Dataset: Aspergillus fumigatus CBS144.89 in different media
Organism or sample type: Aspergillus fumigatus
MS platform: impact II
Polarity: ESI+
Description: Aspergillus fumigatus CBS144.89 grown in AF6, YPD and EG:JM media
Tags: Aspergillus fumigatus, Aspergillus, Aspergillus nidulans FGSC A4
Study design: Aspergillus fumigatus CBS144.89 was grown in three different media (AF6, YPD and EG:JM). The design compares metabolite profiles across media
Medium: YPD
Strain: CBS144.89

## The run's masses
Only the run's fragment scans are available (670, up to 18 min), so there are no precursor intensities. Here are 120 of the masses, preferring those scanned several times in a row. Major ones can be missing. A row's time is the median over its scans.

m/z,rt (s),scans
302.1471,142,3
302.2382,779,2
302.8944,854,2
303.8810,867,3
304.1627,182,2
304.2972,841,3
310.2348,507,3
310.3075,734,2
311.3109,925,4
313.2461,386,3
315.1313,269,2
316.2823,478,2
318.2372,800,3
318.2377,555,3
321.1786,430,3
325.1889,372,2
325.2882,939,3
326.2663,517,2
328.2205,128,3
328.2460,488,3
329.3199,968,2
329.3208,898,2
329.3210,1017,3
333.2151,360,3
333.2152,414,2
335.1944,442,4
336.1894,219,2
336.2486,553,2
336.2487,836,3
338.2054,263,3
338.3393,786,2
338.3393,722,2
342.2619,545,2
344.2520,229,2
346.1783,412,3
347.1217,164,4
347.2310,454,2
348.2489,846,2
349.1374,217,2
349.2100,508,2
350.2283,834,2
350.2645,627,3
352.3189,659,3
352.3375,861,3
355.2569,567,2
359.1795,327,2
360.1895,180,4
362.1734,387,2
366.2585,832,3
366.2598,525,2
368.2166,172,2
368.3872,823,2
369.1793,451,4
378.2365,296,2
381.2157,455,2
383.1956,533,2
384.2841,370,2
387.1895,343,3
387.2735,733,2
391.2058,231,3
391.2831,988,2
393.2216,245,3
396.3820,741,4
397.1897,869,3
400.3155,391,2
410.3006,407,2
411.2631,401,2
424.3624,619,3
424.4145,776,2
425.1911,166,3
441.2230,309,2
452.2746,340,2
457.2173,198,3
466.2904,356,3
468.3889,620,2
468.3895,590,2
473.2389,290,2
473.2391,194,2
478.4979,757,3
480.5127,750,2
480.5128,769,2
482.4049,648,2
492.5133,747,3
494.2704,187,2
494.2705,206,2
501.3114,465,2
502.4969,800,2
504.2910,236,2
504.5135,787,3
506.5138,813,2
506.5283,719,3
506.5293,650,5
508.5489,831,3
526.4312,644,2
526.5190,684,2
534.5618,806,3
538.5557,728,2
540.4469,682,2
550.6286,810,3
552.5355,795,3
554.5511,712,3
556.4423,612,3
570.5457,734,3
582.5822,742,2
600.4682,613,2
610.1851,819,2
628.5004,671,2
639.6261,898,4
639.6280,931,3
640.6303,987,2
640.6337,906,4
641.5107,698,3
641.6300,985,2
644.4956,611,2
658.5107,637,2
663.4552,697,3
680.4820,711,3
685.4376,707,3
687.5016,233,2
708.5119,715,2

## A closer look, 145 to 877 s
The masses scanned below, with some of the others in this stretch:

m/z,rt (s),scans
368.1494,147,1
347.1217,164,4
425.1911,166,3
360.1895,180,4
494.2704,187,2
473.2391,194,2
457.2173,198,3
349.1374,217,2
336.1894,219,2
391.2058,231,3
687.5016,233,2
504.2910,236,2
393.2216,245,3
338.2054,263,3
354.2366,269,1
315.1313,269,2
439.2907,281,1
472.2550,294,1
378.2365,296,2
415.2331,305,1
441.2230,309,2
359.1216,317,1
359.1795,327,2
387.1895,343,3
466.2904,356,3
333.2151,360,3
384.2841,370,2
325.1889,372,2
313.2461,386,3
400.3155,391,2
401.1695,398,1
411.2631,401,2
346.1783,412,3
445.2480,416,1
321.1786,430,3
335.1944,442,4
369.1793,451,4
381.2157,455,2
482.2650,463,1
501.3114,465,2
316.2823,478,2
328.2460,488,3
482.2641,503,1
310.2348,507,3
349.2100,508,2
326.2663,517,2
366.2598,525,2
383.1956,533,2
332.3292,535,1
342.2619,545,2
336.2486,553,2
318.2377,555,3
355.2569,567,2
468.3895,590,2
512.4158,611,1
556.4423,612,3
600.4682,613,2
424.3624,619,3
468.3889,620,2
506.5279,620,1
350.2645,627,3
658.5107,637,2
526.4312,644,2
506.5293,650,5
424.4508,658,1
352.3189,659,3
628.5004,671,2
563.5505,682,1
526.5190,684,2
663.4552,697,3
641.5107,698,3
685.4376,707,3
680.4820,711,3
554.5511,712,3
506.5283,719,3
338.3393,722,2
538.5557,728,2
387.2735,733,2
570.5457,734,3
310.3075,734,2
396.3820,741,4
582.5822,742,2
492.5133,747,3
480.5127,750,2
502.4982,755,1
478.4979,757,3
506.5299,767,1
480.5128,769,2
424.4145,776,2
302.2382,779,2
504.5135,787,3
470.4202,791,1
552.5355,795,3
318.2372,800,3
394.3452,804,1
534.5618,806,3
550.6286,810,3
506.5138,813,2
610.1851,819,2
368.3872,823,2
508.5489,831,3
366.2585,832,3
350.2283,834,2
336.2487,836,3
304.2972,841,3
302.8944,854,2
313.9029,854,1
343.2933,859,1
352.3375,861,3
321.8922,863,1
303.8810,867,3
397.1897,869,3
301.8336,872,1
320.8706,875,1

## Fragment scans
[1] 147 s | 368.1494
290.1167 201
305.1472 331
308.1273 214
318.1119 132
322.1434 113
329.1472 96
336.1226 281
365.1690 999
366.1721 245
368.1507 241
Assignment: Tentative composition C21H22NO5+.

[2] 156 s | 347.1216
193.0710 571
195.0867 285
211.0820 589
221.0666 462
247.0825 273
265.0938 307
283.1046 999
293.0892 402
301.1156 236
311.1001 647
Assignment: Ion C17H19N2O6+, likely [M+H]+ of C17H18N2O6; structure open.

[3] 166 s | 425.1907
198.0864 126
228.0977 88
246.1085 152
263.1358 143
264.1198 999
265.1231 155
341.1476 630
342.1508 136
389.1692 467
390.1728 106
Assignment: Tentative composition C20H29N2O8+.
Assigned peaks: 341.1476 C16H23NO7+•
Possible structures for C20H28N2O8 [M+H]+ (probability): O=C(CNC(Cc1ccccc1)C(=O)N1CCCC1C(=O)O)C(O)C(O)C(O)CO (in silico): 17%; other: 83%

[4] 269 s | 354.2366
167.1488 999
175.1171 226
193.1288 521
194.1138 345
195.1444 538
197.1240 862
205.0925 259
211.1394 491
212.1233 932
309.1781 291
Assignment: Tentative composition C18H32N3O4+. This scan alone may not settle the call. Much of the strong signal is not assigned to this ion.

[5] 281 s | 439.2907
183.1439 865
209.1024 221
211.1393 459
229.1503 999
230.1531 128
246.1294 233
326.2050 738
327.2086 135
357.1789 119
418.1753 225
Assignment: Ion C22H39N4O5+, likely [M+H]+ of C22H38N4O5; structure open. Much of the strong signal is not assigned to this ion.

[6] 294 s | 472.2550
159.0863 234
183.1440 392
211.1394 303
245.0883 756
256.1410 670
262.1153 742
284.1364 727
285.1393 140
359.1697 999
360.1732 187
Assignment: Ion C24H34N5O5+, likely [M+H]+ of C24H33N5O5; structure open. Class: Polypeptides.
Assigned peaks: 211.1394 C6H19N4O4+; 245.0883 C8H13N4O5+; 256.1410 C10H18N5O3+; 262.1153 C8H16N5O5+; 284.1364 C13H20N2O5+•
Possible structures for C24H33N5O5 [M+H]+ (probability): CC(C)CC(N)C(=O)N1CCCC1C(=O)NC(Cc1c[nH]c2ccccc12)C(=O)NCC(=O)O (in silico): 5%; CCC(C)C(N)C(=O)N1CCCC1C(=O)NC(Cc1c[nH]c2ccccc12)C(=O)NCC(=O)O (in silico): 5%; other: 90%

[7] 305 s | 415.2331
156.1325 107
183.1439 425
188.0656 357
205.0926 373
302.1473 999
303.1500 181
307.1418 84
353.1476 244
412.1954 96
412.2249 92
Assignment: Composition C22H31N4O4+; not identified further.

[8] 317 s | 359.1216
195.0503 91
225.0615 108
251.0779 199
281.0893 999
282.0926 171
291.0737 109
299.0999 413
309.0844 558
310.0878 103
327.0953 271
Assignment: Ion C18H19N2O6+, likely [M+H]+ of C18H18N2O6; structure open.

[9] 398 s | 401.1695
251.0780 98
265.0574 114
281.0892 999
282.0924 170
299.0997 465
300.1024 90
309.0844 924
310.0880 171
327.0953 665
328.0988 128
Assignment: Tentative composition C21H25N2O6+.

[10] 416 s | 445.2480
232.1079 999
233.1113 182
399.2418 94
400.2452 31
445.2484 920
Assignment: Tentative composition C28H33N2O3+.

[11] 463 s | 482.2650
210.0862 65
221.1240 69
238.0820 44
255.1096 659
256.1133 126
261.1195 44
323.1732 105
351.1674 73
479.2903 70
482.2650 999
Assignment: Tentative composition C27H36N3O5+.
Assigned peaks: 238.0820 C10H12N3O4+; 255.1096 C12H17NO5+•; 323.1732 C17H25NO5+•; 482.2650 precursor

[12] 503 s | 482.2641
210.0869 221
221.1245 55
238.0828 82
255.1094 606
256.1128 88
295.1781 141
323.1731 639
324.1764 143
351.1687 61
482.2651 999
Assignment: Tentative composition C27H36N3O5+.
Assigned peaks: 210.0869 C9H12N3O3+; 238.0828 C10H12N3O4+; 255.1094 C12H17NO5+•; 295.1781 C16H25NO4+•; 323.1731 C17H25NO5+•; 482.2651 precursor

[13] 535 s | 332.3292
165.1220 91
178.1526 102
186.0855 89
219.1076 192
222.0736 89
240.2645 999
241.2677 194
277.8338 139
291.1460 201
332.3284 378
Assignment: Tentative composition C23H42N+. Much of the strong signal is not assigned to this ion.

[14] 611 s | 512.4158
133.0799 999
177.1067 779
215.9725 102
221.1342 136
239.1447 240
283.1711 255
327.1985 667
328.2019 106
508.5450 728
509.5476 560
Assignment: Tentative composition C26H58NO8+. This scan alone may not settle the call. Much of the strong signal is not assigned to this ion.

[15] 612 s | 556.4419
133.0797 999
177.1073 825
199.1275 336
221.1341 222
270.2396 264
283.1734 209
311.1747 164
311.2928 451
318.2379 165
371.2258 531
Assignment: Tentative composition C28H62NO9+. This scan alone may not settle the call. Much of the strong signal is not assigned to this ion.

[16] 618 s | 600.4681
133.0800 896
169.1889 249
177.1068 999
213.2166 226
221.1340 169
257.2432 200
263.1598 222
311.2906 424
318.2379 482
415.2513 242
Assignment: Tentative composition C30H66NO10+. Much of the strong signal is not assigned to this ion.

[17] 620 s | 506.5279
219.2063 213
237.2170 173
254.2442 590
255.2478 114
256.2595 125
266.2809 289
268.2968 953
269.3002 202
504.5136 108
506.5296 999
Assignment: Tentative composition C34H68NO+. Much of the strong signal is not assigned to this ion.

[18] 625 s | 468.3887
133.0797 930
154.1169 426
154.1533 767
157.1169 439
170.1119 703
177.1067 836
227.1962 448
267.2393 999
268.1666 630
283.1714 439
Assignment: Tentative composition C24H54NO7+. This scan alone may not settle the call.

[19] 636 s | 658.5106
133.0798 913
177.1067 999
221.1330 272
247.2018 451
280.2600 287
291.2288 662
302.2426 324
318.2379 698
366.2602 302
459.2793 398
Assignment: Tentative composition C33H72NO11+. The call may need more than this one scan. Much of the strong signal is not assigned to this ion.

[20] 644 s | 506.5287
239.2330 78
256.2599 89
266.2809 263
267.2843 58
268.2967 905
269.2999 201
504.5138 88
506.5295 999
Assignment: Tentative composition C34H68NO+. Much of the strong signal is not assigned to this ion.

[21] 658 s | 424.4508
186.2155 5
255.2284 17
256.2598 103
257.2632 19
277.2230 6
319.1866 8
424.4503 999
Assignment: Tentative composition C28H58NO+.

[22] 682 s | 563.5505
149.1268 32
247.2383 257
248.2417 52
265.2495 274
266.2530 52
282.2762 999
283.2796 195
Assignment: Composition C36H71N2O2+; not identified further. Much of the strong signal is not assigned to this ion.

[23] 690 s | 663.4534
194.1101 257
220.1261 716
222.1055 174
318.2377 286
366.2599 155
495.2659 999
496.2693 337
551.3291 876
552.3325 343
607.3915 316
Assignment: [M+H]+ of C42H63O4P; probably Tris(2,4-di-tert-butylphenyl)phosphate, CC(C)(C)c1ccc(OP(=O)(Oc2ccc(C(C)(C)C)cc2C(C)(C)C)Oc2ccc(C(C)(C)C)cc2C(C)(C)C)c(C(C)(C)C)c1 or a near isomer.

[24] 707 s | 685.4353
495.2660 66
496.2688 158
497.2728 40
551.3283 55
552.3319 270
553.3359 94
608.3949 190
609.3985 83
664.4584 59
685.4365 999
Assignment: Tentative composition C42H63NaO4P+. Another ion of the same compound would help confirm this.

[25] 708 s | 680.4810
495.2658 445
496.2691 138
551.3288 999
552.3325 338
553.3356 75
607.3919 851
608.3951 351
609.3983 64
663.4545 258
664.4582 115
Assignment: Likely Tris(2,4-di-tert-butylphenyl)phosphate, CC(C)(C)c1ccc(OP(=O)(Oc2ccc(C(C)(C)C)cc2C(C)(C)C)Oc2ccc(C(C)(C)C)cc2C(C)(C)C)c(C(C)(C)C)c1 (C42H63O4P, [M+NH4]+). Class: Organic phosphoric acids and derivatives.
Assigned peaks: 495.2658 C30H40O4P+; 551.3288 C34H48O4P+; 607.3919 C38H56O4P+ (C4H11N lost); 663.4545 C42H64O4P+ (NH3 lost)
Possible structures for C42H63O4P [M+NH4]+ (probability): Tris(2,4-di-tert-butylphenyl)phosphate, CC(C)(C)c1ccc(OP(=O)(Oc2ccc(C(C)(C)C)cc2C(C)(C)C)Oc2ccc(C(C)(C)C)cc2C(C)(C)C)c(C(C)(C)C)c1: 80%; other: 20%

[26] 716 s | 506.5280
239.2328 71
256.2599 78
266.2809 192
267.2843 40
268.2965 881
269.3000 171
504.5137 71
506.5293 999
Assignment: Tentative composition C34H68NO+. Much of the strong signal is not assigned to this ion.

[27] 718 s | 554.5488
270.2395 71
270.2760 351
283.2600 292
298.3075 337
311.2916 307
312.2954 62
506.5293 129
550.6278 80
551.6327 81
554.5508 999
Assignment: Composition C35H72NO3+; not identified further.

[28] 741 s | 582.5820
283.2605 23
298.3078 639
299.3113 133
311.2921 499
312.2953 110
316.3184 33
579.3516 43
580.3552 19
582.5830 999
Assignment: Composition C37H76NO3+; not identified further.

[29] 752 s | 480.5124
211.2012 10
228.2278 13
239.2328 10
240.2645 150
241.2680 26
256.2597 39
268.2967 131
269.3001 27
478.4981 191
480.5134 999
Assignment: Tentative composition C32H66NO+.

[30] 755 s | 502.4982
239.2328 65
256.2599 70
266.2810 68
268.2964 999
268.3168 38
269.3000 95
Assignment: Tentative composition C32H65NNaO+. Another ion of the same compound would help confirm this. Much of the strong signal is not assigned to this ion.

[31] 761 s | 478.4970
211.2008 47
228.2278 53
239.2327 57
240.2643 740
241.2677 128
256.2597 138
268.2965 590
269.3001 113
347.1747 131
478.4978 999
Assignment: Tentative composition C32H64NO+. Much of the strong signal is not assigned to this ion.

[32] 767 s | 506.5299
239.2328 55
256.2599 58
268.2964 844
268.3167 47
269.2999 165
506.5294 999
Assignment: Composition C34H68NO+; not identified further. Much of the strong signal is not assigned to this ion.

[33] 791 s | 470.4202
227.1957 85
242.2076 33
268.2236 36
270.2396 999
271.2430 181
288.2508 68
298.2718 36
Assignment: Composition C28H56NO4+; not identified further. Much of the strong signal is not assigned to this ion.

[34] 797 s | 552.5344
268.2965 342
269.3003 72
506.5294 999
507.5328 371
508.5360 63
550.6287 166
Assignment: Ion C35H70NO3+, likely [M+H]+ of C35H69NO3; structure open.
Assigned peaks: 506.5294 C34H68NO+ (CH2O2 lost)

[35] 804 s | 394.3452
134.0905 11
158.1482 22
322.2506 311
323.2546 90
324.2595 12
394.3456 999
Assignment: Tentative composition C28H44N+. This scan alone may not settle the call.

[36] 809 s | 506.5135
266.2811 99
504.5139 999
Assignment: Likely inorganic or metal-containing ion.

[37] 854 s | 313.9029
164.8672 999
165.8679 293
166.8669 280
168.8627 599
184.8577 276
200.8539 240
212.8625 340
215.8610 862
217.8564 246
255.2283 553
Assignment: Likely inorganic or metal-containing ion.

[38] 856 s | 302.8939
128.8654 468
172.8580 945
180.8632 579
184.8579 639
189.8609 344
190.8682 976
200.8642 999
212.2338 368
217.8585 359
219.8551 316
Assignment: Likely inorganic or metal-containing ion.

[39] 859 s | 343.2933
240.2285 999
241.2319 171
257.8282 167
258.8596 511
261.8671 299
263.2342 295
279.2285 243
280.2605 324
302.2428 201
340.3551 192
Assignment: Tentative composition C19H39N2O3+. Much of the strong signal is not assigned to this ion.

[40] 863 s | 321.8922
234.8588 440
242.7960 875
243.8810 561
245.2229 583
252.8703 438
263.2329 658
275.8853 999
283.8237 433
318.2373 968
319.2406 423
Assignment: Likely inorganic or metal-containing ion.

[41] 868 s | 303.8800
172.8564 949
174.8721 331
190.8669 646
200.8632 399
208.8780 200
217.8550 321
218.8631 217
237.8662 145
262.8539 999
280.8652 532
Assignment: Likely inorganic or metal-containing ion.

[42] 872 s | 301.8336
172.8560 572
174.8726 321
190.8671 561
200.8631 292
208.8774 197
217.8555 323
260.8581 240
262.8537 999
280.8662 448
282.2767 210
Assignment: Likely inorganic or metal-containing ion.

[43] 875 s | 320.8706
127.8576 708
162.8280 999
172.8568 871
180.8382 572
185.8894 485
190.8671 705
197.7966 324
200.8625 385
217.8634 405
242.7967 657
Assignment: Likely inorganic or metal-containing ion.

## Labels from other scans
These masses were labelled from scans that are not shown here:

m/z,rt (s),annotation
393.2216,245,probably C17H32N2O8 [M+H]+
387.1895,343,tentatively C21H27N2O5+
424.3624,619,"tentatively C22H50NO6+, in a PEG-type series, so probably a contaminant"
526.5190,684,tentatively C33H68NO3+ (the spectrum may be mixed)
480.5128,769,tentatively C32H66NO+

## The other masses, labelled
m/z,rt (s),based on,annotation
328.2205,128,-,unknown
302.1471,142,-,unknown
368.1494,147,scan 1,tentatively C21H22NO5+
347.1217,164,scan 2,probably C17H18N2O6 [M+H]+
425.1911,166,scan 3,tentatively C20H29N2O8+
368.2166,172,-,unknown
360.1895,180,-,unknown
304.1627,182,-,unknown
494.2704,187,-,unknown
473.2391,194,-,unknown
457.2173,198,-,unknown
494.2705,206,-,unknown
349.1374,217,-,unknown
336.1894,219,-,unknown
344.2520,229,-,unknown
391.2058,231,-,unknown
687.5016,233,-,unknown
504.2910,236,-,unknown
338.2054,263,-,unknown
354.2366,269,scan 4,tentatively C18H32N3O4+ (the spectrum may be mixed)
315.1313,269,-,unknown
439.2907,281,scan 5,probably C22H38N4O5 [M+H]+ (the spectrum may be mixed)
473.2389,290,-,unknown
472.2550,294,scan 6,probably C24H33N5O5 [M+H]+
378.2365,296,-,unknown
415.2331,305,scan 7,probably C22H31N4O4+
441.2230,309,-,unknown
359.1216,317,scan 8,probably C18H18N2O6 [M+H]+
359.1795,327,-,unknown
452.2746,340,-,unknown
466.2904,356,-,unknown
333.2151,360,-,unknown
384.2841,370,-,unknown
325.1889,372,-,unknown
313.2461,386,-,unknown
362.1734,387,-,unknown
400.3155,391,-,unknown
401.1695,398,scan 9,tentatively C21H25N2O6+
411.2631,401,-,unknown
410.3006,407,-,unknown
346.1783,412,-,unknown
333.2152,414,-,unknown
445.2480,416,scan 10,tentatively C28H33N2O3+
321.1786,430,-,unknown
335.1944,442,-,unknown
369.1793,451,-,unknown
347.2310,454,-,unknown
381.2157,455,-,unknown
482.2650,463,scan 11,tentatively C27H36N3O5+
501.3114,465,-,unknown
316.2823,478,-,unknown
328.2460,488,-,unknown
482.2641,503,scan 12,tentatively C27H36N3O5+
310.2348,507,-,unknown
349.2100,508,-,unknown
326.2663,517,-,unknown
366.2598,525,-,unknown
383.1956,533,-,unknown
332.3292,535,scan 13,tentatively C23H42N+ (the spectrum may be mixed)
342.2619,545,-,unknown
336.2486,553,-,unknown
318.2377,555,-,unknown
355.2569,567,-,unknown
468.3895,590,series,"probably an ethoxylated polymer, in a series 44.026 Da apart in neutral mass"
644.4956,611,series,"probably an ethoxylated polymer, in a series 44.026 Da apart in neutral mass"
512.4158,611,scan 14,"tentatively C26H58NO8+ (the spectrum may be mixed), in a PEG-type series, so probably a contaminant"
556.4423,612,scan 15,"tentatively C28H62NO9+ (the spectrum may be mixed), in a PEG-type series, so probably a contaminant"
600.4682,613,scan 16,"tentatively C30H66NO10+ (the spectrum may be mixed), in a PEG-type series, so probably a contaminant"
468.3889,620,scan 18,"tentatively C24H54NO7+, in a PEG-type series, so probably a contaminant"
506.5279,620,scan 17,tentatively C34H68NO+ (the spectrum may be mixed)
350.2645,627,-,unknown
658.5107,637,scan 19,"tentatively C33H72NO11+ (the spectrum may be mixed), in a PEG-type series, so probably a contaminant"
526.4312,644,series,"probably an ethoxylated polymer, in a series 44.026 Da apart in neutral mass"
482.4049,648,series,"probably an ethoxylated polymer, in a series 44.026 Da apart in neutral mass"
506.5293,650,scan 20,tentatively C34H68NO+ (the spectrum may be mixed)
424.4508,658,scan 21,tentatively C28H58NO+
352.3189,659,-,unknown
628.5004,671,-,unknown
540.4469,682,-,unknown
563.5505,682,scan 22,probably C36H71N2O2+ (the spectrum may be mixed)
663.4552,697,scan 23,"likely Tris(2,4-di-tert-butylphenyl)phosphate or an isomer, C42H63O4P [M+H]+, usually a lab contaminant"
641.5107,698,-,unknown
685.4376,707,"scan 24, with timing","probably [M+Na]+ of the molecule that gives 680.4820 (likely Tris(2,4-di-tert-butylphenyl)phosphate), usually a lab contaminant"
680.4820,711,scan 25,"likely Tris(2,4-di-tert-butylphenyl)phosphate, C42H63O4P [M+NH4]+, usually a lab contaminant"
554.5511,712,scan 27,probably C35H72NO3+
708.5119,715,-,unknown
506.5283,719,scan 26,tentatively C34H68NO+ (the spectrum may be mixed)
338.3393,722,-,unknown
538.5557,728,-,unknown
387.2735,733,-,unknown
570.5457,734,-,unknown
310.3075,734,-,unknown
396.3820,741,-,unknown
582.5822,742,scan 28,probably C37H76NO3+
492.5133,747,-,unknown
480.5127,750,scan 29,tentatively C32H66NO+
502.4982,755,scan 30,tentatively C32H65NNaO+ (the spectrum may be mixed)
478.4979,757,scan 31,tentatively C32H64NO+ (the spectrum may be mixed)
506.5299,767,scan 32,probably C34H68NO+ (the spectrum may be mixed)
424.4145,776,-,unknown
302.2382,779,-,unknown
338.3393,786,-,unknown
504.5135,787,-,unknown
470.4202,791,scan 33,probably C28H56NO4+ (the spectrum may be mixed)
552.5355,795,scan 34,probably C35H69NO3 [M+H]+
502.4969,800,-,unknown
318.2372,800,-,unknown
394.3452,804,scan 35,tentatively C28H44N+
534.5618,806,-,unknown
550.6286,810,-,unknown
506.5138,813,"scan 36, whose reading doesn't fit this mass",unknown
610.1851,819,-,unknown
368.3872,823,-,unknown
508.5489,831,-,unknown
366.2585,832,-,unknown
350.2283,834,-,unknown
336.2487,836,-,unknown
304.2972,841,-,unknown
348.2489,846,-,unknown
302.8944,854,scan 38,probably an inorganic or metal-containing ion
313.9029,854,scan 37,probably an inorganic or metal-containing ion
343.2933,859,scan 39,tentatively C19H39N2O3+ (the spectrum may be mixed)
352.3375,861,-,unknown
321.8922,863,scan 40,probably an inorganic or metal-containing ion
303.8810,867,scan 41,probably an inorganic or metal-containing ion
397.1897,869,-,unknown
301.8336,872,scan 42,probably an inorganic or metal-containing ion
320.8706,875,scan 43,probably an inorganic or metal-containing ion
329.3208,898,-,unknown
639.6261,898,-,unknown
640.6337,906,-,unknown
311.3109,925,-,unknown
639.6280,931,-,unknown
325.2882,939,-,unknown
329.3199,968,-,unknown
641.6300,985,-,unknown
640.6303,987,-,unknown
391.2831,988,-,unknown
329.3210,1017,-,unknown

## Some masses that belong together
- At 711 s, 2 masses probably come from one molecule, likely Tris(2,4-di-tert-butylphenyl)phosphate (C42H63O4P), usually a lab contaminant: 680.4820 [M+NH4]+ and 685.4376 [M+Na]+.